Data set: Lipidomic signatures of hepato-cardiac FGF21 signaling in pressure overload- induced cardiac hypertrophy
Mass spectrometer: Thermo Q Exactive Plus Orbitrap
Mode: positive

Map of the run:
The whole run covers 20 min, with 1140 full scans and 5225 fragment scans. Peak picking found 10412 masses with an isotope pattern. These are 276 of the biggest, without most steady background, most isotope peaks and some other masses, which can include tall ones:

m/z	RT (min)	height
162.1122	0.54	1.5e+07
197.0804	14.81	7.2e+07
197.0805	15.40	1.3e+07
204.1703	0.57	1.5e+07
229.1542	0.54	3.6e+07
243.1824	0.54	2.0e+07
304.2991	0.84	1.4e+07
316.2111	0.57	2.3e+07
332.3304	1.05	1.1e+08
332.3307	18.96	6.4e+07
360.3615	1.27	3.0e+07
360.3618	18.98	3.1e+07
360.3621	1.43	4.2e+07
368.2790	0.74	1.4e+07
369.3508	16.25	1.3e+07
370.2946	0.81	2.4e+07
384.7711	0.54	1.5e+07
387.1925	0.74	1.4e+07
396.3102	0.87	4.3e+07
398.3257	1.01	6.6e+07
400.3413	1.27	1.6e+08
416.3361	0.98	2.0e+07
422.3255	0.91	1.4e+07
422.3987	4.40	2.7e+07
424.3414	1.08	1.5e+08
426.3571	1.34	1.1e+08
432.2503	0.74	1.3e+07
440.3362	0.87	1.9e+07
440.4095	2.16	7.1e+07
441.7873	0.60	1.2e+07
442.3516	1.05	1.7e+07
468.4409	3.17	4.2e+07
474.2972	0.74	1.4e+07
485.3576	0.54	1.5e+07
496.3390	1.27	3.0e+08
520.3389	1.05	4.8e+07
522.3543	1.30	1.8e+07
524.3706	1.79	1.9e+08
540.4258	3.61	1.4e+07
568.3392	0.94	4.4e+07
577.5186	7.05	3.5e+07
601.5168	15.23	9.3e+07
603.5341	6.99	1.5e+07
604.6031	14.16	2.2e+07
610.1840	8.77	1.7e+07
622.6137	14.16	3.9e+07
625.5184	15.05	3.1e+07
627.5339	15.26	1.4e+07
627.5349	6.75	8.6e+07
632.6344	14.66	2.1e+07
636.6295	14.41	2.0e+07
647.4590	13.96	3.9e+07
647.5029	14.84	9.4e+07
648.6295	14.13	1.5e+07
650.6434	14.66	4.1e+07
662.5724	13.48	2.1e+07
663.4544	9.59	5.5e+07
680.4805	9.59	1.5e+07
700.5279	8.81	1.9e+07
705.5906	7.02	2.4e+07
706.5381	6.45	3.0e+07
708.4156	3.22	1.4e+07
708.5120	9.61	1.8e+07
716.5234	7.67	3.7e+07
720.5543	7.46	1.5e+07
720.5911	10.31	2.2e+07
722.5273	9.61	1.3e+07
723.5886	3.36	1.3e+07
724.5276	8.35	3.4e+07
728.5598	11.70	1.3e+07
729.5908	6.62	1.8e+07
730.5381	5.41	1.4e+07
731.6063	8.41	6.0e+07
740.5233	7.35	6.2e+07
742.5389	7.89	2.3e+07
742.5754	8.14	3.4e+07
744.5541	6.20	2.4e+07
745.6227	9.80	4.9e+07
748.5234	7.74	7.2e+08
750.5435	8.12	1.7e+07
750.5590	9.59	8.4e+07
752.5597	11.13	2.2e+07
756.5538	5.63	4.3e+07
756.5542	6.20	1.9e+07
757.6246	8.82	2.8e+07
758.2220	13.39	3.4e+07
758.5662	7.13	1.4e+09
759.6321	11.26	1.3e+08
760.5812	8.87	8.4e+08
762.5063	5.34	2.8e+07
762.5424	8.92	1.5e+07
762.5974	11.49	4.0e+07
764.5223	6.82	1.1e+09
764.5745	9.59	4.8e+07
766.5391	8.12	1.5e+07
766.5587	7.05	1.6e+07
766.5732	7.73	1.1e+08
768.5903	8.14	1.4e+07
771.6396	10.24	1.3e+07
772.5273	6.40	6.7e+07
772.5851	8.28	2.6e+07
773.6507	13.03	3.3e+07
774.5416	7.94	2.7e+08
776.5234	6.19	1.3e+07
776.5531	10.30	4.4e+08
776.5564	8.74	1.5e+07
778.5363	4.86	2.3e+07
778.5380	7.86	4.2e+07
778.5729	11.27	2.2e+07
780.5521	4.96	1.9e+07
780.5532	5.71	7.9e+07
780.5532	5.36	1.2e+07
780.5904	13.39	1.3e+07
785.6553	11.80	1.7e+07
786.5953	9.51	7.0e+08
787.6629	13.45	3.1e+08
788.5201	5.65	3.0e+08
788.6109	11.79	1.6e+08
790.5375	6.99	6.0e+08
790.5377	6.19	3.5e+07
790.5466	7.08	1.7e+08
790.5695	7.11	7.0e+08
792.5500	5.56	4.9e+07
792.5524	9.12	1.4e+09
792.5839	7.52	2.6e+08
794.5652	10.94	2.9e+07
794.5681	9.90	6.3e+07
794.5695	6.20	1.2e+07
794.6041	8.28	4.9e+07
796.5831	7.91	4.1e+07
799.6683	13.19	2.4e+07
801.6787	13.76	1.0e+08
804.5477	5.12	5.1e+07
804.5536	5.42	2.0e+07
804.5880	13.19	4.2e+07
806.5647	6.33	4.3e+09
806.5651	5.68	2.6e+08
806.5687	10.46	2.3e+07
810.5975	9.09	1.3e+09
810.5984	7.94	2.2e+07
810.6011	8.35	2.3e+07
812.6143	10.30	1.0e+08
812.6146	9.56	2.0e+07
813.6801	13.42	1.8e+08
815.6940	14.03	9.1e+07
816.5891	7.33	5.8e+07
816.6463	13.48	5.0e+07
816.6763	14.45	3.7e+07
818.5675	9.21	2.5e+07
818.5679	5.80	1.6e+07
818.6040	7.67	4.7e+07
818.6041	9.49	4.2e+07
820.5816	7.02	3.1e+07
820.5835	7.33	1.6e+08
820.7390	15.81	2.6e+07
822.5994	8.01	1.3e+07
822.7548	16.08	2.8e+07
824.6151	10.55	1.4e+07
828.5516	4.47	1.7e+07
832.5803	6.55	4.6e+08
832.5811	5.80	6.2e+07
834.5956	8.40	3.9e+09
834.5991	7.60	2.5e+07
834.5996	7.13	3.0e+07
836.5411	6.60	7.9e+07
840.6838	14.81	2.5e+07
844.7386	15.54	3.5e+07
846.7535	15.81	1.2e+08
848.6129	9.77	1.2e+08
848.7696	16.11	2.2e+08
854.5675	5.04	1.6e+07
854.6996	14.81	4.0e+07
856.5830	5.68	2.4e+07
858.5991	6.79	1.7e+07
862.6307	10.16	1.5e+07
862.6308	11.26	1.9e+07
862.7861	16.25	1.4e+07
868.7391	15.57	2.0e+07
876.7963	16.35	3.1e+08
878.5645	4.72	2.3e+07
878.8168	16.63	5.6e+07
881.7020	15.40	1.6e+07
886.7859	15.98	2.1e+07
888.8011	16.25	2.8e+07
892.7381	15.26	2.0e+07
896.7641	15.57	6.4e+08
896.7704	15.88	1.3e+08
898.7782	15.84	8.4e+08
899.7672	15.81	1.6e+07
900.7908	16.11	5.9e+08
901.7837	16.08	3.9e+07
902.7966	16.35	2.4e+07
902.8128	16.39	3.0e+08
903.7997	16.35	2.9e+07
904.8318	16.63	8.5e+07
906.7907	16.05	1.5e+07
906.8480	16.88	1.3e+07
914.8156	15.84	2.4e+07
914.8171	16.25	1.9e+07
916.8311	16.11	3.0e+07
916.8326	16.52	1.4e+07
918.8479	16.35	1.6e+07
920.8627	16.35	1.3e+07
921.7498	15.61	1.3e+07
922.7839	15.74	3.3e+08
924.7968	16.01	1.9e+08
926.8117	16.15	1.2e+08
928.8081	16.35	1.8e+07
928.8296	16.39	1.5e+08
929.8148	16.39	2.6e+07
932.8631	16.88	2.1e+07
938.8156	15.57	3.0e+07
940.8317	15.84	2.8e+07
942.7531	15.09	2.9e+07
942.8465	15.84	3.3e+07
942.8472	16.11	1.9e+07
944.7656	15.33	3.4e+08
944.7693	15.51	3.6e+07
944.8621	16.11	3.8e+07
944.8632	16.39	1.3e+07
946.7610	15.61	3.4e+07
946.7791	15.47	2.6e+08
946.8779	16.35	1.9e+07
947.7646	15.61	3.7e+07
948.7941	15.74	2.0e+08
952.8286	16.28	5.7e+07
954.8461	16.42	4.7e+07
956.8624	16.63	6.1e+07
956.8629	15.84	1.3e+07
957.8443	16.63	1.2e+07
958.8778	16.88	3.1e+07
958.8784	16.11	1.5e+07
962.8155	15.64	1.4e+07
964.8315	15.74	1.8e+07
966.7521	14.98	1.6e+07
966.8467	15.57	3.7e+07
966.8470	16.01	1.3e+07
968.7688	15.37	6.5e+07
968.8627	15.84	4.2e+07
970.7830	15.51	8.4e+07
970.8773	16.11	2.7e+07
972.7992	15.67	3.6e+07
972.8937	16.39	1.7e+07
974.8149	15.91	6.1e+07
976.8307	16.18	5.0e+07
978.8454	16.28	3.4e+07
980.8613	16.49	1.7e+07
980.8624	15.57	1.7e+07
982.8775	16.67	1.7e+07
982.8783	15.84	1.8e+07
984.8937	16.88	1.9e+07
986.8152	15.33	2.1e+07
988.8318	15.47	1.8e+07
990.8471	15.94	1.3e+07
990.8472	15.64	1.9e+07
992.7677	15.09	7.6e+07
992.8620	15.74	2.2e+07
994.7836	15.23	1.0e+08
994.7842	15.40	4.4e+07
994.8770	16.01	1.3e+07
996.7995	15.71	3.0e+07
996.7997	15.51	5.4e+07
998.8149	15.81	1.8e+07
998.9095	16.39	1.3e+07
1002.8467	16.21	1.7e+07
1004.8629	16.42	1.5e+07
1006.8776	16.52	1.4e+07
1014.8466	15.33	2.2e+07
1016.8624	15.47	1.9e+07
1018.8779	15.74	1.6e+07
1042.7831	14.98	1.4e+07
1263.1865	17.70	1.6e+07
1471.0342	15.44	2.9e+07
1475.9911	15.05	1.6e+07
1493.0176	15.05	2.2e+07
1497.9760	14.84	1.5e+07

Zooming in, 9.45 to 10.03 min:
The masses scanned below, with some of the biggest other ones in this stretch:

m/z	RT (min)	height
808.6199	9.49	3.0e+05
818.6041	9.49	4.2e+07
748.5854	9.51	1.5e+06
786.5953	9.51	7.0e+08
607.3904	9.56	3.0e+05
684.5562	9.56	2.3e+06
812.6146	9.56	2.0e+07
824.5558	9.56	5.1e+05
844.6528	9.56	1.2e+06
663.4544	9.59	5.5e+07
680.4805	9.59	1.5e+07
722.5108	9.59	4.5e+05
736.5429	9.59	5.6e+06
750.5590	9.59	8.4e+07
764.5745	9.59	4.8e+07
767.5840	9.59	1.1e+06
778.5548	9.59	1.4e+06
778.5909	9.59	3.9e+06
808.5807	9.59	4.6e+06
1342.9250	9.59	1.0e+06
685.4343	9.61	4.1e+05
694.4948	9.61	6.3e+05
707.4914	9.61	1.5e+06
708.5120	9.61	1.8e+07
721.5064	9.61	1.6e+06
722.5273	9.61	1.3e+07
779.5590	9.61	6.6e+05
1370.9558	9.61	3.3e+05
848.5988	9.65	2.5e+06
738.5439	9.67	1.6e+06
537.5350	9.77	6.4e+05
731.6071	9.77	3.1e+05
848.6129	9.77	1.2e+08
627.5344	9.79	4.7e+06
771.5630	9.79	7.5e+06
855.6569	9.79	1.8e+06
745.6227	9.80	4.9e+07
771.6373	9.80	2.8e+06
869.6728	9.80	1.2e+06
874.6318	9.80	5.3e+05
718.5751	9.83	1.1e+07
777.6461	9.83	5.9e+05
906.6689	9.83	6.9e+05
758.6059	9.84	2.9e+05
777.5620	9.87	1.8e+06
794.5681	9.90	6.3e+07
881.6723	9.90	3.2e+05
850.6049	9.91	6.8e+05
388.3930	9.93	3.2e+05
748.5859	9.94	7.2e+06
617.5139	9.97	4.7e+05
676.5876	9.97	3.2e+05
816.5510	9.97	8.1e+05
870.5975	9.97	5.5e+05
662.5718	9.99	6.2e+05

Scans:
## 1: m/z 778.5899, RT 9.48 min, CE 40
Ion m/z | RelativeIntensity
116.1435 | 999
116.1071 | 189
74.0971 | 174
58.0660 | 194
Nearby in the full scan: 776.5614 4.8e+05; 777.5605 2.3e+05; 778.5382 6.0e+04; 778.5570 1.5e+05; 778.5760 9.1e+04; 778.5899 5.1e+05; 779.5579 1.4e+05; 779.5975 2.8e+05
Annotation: By mass alone: 116.1435 C7H18N+, 74.0971 C4H12N+, 58.0660 C3H8N+.

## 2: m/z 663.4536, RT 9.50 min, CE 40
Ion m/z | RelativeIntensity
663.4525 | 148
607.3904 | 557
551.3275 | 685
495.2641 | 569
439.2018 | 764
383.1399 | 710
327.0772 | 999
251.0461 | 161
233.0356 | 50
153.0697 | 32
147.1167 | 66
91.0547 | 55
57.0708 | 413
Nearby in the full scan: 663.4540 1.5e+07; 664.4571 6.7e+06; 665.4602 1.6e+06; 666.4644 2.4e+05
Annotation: By mass alone: 147.1167 C11H15+, 91.0547 C7H7+, 57.0708 C4H9+.

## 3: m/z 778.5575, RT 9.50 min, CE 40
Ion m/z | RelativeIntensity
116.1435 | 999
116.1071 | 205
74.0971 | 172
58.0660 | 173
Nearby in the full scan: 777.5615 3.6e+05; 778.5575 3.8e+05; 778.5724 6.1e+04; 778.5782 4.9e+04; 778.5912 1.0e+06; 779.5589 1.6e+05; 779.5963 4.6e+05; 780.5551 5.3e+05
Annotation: By mass alone: 116.1435 C7H18N+, 74.0971 C4H12N+, 58.0660 C3H8N+. The spectrum may be mixed.

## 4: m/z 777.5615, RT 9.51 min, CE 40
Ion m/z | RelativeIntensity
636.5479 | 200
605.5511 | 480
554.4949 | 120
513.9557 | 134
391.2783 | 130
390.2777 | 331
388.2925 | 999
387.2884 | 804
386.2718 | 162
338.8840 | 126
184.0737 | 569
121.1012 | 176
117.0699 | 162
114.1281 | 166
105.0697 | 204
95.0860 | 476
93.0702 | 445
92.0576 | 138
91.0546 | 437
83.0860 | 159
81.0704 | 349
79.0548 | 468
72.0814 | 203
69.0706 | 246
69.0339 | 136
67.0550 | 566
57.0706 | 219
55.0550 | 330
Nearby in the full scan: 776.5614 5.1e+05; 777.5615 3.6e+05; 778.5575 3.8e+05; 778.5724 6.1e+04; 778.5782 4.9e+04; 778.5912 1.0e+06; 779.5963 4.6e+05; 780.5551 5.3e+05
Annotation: Best ion formula, uncertain: C45H79NO7P+. Likely class: Glycerophospholipids. The selected precursor is its M+1 isotope peak.

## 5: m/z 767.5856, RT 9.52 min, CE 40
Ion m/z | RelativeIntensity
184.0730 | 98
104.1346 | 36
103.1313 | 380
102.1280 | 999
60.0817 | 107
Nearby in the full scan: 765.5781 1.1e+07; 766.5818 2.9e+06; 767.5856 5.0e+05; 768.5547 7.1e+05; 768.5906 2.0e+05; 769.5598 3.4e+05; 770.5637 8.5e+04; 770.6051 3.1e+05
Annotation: By mass alone: 102.1280 C6H16N+, 60.0817 C3H10N+.

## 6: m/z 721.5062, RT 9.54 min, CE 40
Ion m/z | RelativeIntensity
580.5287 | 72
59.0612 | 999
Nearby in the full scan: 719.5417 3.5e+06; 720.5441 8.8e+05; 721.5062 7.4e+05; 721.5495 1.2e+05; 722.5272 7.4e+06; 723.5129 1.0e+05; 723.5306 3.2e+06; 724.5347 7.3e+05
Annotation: Best ion formula, uncertain: C44H70N2O4P+. This ion alone may not settle the call.
Peak assignments:
  m/z 59.0612 C2H7N2+

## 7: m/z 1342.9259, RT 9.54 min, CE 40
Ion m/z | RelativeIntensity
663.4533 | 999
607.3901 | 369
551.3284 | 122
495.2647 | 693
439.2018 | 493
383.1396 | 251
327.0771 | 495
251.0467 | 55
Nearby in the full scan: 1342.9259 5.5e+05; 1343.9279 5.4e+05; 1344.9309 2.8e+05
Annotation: Ion C84H130NO8P2+, likely [2M+NH4]+ of C42H63O4P; structure open. This ion alone may not settle the call.
Peak assignments:
  m/z 439.2018 C19H37O7P2+
  m/z 327.0771 C11H21O7P2+
  m/z 251.0467 C12H12O4P+

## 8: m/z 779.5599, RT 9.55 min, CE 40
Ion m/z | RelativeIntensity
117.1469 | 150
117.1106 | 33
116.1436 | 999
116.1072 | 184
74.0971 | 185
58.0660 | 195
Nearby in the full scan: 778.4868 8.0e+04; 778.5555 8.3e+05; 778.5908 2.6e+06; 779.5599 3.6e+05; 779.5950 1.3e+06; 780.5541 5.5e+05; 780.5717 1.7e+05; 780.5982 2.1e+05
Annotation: Best ion formula, uncertain: C45H80O8P+. This ion alone may not settle the call. Much of the strong signal is not assigned to this ion. The spectrum may be mixed.

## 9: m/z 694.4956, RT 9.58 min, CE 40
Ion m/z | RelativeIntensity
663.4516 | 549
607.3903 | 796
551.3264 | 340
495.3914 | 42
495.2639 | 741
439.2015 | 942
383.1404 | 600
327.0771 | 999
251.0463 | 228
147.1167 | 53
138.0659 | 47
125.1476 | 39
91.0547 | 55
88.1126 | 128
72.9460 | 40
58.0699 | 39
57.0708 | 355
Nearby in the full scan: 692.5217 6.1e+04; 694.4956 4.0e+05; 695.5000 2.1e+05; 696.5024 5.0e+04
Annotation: By mass alone: 147.1167 C11H15+, 91.0547 C7H7+, 88.1126 C5H14N+, 57.0708 C4H9+.

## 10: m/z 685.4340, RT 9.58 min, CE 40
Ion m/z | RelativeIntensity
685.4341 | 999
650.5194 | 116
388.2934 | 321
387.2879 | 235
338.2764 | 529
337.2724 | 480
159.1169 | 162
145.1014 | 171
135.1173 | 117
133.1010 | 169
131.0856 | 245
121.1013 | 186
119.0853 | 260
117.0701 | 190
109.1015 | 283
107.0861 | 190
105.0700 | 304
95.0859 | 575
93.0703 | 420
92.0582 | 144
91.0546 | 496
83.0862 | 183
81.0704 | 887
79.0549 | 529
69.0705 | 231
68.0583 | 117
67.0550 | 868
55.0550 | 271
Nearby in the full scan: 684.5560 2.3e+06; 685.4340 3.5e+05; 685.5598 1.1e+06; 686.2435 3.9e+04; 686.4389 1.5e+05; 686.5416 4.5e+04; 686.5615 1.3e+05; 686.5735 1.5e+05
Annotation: By mass alone: 159.1169 C12H15+, 145.1014 C11H13+, 135.1173 C10H15+, 133.1010 C10H13+, 131.0856 C10H11+, 121.1013 C9H13+, 119.0853 C9H11+, 117.0701 C9H9+, 109.1015 C8H13+, 107.0861 C8H11+, 105.0700 C8H9+, 95.0859 C7H11+, 93.0703 C7H9+, 91.0546 C7H7+, 83.0862 C6H11+, 81.0704 C6H9+, 79.0549 C6H7+, 69.0705 C5H9+, 67.0550 C5H7+, 55.0550 C4H7+. The spectrum may be mixed.

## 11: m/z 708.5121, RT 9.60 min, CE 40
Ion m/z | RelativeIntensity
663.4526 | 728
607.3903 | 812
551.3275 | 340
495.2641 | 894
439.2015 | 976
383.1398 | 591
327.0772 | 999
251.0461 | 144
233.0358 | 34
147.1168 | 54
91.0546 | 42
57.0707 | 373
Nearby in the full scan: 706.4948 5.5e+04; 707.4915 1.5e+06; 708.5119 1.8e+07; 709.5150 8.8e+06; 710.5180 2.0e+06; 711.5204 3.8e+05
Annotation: By mass alone: 147.1168 C11H15+, 57.0707 C4H9+.

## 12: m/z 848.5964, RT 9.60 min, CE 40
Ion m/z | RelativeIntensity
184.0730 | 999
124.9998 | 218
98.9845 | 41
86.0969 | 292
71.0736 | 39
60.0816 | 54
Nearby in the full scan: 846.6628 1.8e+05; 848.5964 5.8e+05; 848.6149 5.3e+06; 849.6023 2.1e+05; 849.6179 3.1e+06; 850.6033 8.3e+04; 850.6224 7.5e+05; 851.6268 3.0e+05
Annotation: By mass alone: 86.0969 C5H12N+, 60.0816 C3H10N+. The spectrum may be mixed.

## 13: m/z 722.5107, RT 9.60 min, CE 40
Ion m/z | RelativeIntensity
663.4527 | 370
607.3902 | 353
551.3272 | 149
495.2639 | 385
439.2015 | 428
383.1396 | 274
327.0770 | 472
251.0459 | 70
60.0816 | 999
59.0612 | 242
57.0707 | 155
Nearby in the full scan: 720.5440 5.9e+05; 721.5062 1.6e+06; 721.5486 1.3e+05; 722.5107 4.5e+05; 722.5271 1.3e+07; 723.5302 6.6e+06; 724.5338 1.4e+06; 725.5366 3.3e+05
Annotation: Best ion formula, uncertain: C43H73KNO5+. This ion alone may not settle the call. Much of the strong signal is not assigned to this ion. The spectrum may be mixed.

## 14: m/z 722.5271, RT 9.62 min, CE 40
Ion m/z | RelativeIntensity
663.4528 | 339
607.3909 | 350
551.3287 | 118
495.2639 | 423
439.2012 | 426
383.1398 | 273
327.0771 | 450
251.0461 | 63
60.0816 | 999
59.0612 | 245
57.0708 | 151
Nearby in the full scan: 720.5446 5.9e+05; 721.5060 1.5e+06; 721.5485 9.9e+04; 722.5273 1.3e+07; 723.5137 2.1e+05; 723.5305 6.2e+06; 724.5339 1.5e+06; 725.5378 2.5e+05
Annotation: By mass alone: 60.0816 C3H10N+, 59.0612 C2H7N2+, 57.0708 C4H9+.

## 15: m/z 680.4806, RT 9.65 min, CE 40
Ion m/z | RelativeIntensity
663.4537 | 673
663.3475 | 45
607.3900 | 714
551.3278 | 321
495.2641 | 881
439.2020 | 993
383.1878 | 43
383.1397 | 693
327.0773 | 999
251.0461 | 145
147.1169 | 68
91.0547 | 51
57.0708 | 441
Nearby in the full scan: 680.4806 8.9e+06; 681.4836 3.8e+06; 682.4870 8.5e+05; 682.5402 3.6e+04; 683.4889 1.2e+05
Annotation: Appears at about the same time as scan 7, and together they fit one molecule, C42H63O4P, as [2M+NH4]+ there and [M+NH4]+ here. [M+NH4]+ of C42H63O4P, probably Tris(2,4-di-tert-butylphenyl)phosphate, CC(C)(C)c1ccc(OP(=O)(Oc2ccc(C(C)(C)C)cc2C(C)(C)C)Oc2ccc(C(C)(C)C)cc2C(C)(C)C)c(C(C)(C)C)c1. Likely class: Organic phosphoric acids and derivatives.
Peak assignments:
  m/z 663.4537 C42H64O4P+ (NH3 lost)
  m/z 607.3900 C38H56O4P+ (C4H11N lost)
  m/z 551.3278 C34H48O4P+
  m/z 383.1397 C22H24O4P+
  m/z 327.0773 C18H16O4P+
  m/z 147.1169 C11H15+
  m/z 91.0547 C7H7+
  m/z 57.0708 C4H9+ from *C(C)(C)C
Chance of each structure for C42H63O4P [M+NH4]+:
  Tris(2,4-di-tert-butylphenyl)phosphate, CC(C)(C)c1ccc(OP(=O)(Oc2ccc(C(C)(C)C)cc2C(C)(C)C)Oc2ccc(C(C)(C)C)cc2C(C)(C)C)c(C(C)(C)C)c1 (0.71)
  other (0.29)

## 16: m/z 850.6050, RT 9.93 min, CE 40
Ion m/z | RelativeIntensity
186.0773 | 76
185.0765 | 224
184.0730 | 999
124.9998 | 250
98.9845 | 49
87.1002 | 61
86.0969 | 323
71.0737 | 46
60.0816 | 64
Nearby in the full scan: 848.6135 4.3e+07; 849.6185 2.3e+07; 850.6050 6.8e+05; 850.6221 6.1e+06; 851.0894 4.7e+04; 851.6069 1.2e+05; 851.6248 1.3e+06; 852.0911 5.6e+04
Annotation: By mass alone: 86.0969 C5H12N+, 60.0816 C3H10N+. The spectrum may be mixed.

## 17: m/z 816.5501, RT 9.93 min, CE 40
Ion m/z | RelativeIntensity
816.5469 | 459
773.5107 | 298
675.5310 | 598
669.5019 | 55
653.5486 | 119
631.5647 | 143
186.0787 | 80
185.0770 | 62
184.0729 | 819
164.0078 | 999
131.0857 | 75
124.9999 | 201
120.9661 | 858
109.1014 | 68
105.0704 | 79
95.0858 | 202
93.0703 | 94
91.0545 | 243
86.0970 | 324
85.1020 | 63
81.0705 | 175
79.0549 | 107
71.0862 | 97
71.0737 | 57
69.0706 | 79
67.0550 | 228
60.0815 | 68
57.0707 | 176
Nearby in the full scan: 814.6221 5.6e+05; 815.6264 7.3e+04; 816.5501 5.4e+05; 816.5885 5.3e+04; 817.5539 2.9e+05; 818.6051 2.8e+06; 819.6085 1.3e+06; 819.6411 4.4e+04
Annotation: Best ion formula, uncertain: C45H80NNaO8P+. Likely class: Glycerophospholipids.
Peak assignments:
  m/z 816.5469 C45H80NNaO8P+ precursor
  m/z 773.5107 C43H75NaO8P+ (C2H5N lost)
  m/z 164.0078 C2H8NNaO4P+
  m/z 131.0857 C10H11+
  m/z 109.1014 C8H13+
  m/z 105.0704 C8H9+
  m/z 95.0858 C7H11+
  m/z 93.0703 C7H9+
  m/z 91.0545 C7H7+
  m/z 86.0970 C5H12N+
  m/z 85.1020 C6H13+
  m/z 81.0705 C6H9+
  m/z 79.0549 C6H7+
  m/z 71.0862 C5H11+
  m/z 69.0706 C5H9+
  m/z 67.0550 C5H7+
  m/z 60.0815 C3H10N+
  m/z 57.0707 C4H9+

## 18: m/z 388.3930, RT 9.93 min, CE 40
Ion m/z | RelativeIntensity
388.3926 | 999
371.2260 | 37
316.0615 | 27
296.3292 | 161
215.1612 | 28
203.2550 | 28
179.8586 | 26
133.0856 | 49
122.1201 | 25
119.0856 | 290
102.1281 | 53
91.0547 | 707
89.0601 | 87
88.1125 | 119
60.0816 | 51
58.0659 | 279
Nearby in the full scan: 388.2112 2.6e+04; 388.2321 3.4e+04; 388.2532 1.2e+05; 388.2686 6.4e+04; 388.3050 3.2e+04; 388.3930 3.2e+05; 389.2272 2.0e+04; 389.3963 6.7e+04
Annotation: [M]+ of C27H50N; probably N-Benzyldimethylstearyl ammonium, CCCCCCCCCCCCCCCCCC[N+](C)(C)Cc1ccccc1 or a near isomer.
Peak assignments:
  m/z 388.3926 C27H50N+ precursor
  m/z 119.0856 C9H11+
  m/z 102.1281 C6H16N+
  m/z 91.0547 C7H7+
  m/z 88.1125 C5H14N+
  m/z 60.0816 C3H10N+
  m/z 58.0659 C3H8N+

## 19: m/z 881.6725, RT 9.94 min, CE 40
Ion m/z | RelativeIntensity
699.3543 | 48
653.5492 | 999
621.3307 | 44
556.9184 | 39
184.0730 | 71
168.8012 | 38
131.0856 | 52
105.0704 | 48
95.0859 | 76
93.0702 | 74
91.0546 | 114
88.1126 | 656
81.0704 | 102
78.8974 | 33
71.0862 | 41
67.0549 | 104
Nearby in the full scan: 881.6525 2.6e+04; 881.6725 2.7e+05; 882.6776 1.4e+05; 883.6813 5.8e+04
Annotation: By mass alone: 131.0856 C10H11+, 95.0859 C7H11+, 93.0702 C7H9+, 91.0546 C7H7+, 88.1126 C5H14N+, 81.0704 C6H9+, 67.0549 C5H7+.

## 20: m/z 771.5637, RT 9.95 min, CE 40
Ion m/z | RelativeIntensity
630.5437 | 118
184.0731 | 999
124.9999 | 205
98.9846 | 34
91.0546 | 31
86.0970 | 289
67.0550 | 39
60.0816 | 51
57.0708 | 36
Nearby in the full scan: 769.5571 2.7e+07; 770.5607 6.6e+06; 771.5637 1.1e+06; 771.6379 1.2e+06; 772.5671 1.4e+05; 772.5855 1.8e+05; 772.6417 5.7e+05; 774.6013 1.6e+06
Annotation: Best ion formula, uncertain: C42H80N2O8P+. The spectrum may be mixed.
Peak assignments:
  m/z 184.0731 C5H15NO4P+
  m/z 124.9999 C2H6O4P+
  m/z 86.0970 C5H12N+
  m/z 60.0816 C3H10N+

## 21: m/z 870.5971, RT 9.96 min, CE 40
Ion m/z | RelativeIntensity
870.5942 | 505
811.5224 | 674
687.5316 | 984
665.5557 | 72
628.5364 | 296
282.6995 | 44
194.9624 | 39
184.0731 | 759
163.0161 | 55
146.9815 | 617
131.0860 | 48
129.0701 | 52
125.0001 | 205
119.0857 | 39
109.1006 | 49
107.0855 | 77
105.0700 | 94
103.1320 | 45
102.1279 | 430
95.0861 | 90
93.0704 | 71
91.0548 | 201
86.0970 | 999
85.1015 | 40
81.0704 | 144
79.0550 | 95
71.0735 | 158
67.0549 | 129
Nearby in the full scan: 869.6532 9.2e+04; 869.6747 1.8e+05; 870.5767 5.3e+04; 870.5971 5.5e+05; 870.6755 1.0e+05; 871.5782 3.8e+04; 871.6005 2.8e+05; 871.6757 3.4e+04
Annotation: By mass alone: 129.0701 C10H9+, 107.0855 C8H11+, 105.0700 C8H9+, 102.1279 C6H16N+, 95.0861 C7H11+, 93.0704 C7H9+, 91.0548 C7H7+, 86.0970 C5H12N+, 81.0704 C6H9+, 79.0550 C6H7+, 67.0549 C5H7+.

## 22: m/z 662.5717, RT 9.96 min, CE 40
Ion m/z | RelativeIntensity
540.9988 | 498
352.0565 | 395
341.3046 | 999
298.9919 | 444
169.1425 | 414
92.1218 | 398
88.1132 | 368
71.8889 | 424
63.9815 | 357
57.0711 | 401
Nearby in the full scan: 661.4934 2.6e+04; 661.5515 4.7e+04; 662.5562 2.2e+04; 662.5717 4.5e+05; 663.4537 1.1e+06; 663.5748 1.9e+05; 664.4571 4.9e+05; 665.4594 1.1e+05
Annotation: Best ion formula, uncertain: C41H76NO5+. Much of the strong signal is not assigned to this ion.

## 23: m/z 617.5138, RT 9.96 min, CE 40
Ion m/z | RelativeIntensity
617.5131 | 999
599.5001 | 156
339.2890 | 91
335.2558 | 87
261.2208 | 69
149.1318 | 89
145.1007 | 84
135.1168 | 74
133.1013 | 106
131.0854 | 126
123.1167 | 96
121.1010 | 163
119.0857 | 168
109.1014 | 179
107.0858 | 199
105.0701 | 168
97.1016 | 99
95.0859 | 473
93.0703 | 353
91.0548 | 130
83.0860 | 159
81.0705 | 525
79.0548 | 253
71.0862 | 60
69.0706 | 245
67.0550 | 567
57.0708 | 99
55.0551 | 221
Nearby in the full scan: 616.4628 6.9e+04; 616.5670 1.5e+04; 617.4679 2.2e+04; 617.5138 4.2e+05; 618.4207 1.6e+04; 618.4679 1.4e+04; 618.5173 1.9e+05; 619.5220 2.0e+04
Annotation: Best ion formula, uncertain: C39H69O5+.
Peak assignments:
  m/z 617.5131 C39H69O5+ precursor
  m/z 339.2890 C21H39O3+
  m/z 261.2208 C18H29O+
  m/z 145.1007 C11H13+
  m/z 135.1168 C10H15+
  m/z 133.1013 C10H13+
  m/z 131.0854 C10H11+
  m/z 123.1167 C9H15+
  m/z 121.1010 C9H13+
  m/z 119.0857 C9H11+
  m/z 109.1014 C8H13+
  m/z 107.0858 C8H11+
  m/z 105.0701 C8H9+
  m/z 97.1016 C7H13+
  m/z 95.0859 C7H11+
  m/z 93.0703 C7H9+
  m/z 91.0548 C7H7+
  m/z 83.0860 C6H11+
  m/z 81.0705 C6H9+
  m/z 79.0548 C6H7+
  m/z 71.0862 C5H11+
  m/z 69.0706 C5H9+
  m/z 67.0550 C5H7+
  m/z 57.0708 C4H9+
  m/z 55.0551 C4H7+

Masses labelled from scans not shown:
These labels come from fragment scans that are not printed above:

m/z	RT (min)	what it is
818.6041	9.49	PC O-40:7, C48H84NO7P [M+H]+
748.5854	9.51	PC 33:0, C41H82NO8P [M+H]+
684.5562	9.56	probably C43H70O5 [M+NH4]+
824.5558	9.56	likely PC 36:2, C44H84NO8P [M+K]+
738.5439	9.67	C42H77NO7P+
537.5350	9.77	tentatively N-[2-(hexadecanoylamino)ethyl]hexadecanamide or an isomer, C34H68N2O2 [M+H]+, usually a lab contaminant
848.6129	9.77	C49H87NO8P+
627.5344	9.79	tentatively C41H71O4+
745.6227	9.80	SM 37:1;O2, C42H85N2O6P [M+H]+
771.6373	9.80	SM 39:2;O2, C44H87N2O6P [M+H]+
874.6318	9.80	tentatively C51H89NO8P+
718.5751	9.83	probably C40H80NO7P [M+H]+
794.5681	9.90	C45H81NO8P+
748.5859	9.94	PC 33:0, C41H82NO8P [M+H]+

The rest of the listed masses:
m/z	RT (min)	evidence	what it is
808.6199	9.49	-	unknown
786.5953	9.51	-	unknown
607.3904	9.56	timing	probably an in-source fragment of the molecule that gives 680.4805 (likely Tris(2,4-di-tert-butylphenyl)phosphate), usually a lab contaminant
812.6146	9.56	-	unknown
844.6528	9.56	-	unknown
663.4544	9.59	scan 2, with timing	probably [M+H]+ of the molecule that gives 680.4805 (likely Tris(2,4-di-tert-butylphenyl)phosphate), usually a lab contaminant
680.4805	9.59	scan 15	likely Tris(2,4-di-tert-butylphenyl)phosphate, C42H63O4P [M+NH4]+, usually a lab contaminant
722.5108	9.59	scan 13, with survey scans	probably an isotope peak of 721.5064, and not the ion that its scan alone suggests
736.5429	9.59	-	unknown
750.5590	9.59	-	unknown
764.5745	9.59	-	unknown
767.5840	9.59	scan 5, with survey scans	probably an isotope peak of 764.5745
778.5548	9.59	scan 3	unknown
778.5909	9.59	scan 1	unknown
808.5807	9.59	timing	probably [M+Na]+ of the molecule that gives 824.5558 (likely PC 36:2)
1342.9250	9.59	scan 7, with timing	probably [2M+NH4]+ of the molecule that gives 680.4805 (likely Tris(2,4-di-tert-butylphenyl)phosphate), usually a lab contaminant
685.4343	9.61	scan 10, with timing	probably [M+Na]+ of the molecule that gives 680.4805 (likely Tris(2,4-di-tert-butylphenyl)phosphate), usually a lab contaminant
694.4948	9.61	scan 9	unknown
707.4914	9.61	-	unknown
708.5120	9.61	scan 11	unknown
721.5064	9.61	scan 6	tentatively C44H70N2O4P+
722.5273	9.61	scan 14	unknown
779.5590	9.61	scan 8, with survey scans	probably an isotope peak of 778.5548, and not the ion that its scan alone suggests
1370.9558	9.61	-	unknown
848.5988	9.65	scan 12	unknown
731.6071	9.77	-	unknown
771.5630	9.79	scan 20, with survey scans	probably an isotope peak of 768.5502, and not the ion that its scan alone suggests
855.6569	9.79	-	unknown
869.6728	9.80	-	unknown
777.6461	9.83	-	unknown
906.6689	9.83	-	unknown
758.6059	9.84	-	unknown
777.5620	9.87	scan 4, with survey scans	probably an isotope peak of 776.5585
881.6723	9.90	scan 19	unknown
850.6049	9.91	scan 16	unknown
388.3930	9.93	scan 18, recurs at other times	likely N-Benzyldimethylstearyl ammonium or an isomer, C27H50N [M]+, usually a lab contaminant (perhaps background, or a peak's tail)
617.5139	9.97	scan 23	tentatively C39H69O5+
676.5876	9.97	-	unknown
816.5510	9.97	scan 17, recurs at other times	tentatively C45H80NNaO8P+ (perhaps background, or a peak's tail)
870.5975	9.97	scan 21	unknown
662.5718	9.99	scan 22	tentatively C41H76NO5+ (the spectrum may be mixed)

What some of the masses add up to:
- At 9.56 min, 2 masses probably come from one molecule, likely PC 36:2 (C44H84NO8P): 824.5558 [M+K]+ and 808.5807 [M+Na]+.
- At 9.59 min, 5 masses probably come from one molecule, likely Tris(2,4-di-tert-butylphenyl)phosphate (C42H63O4P), usually a lab contaminant: 680.4805 [M+NH4]+, 663.4544 [M+H]+, 685.4343 [M+Na]+, 1342.9250 [2M+NH4]+ and 607.3904 fragment.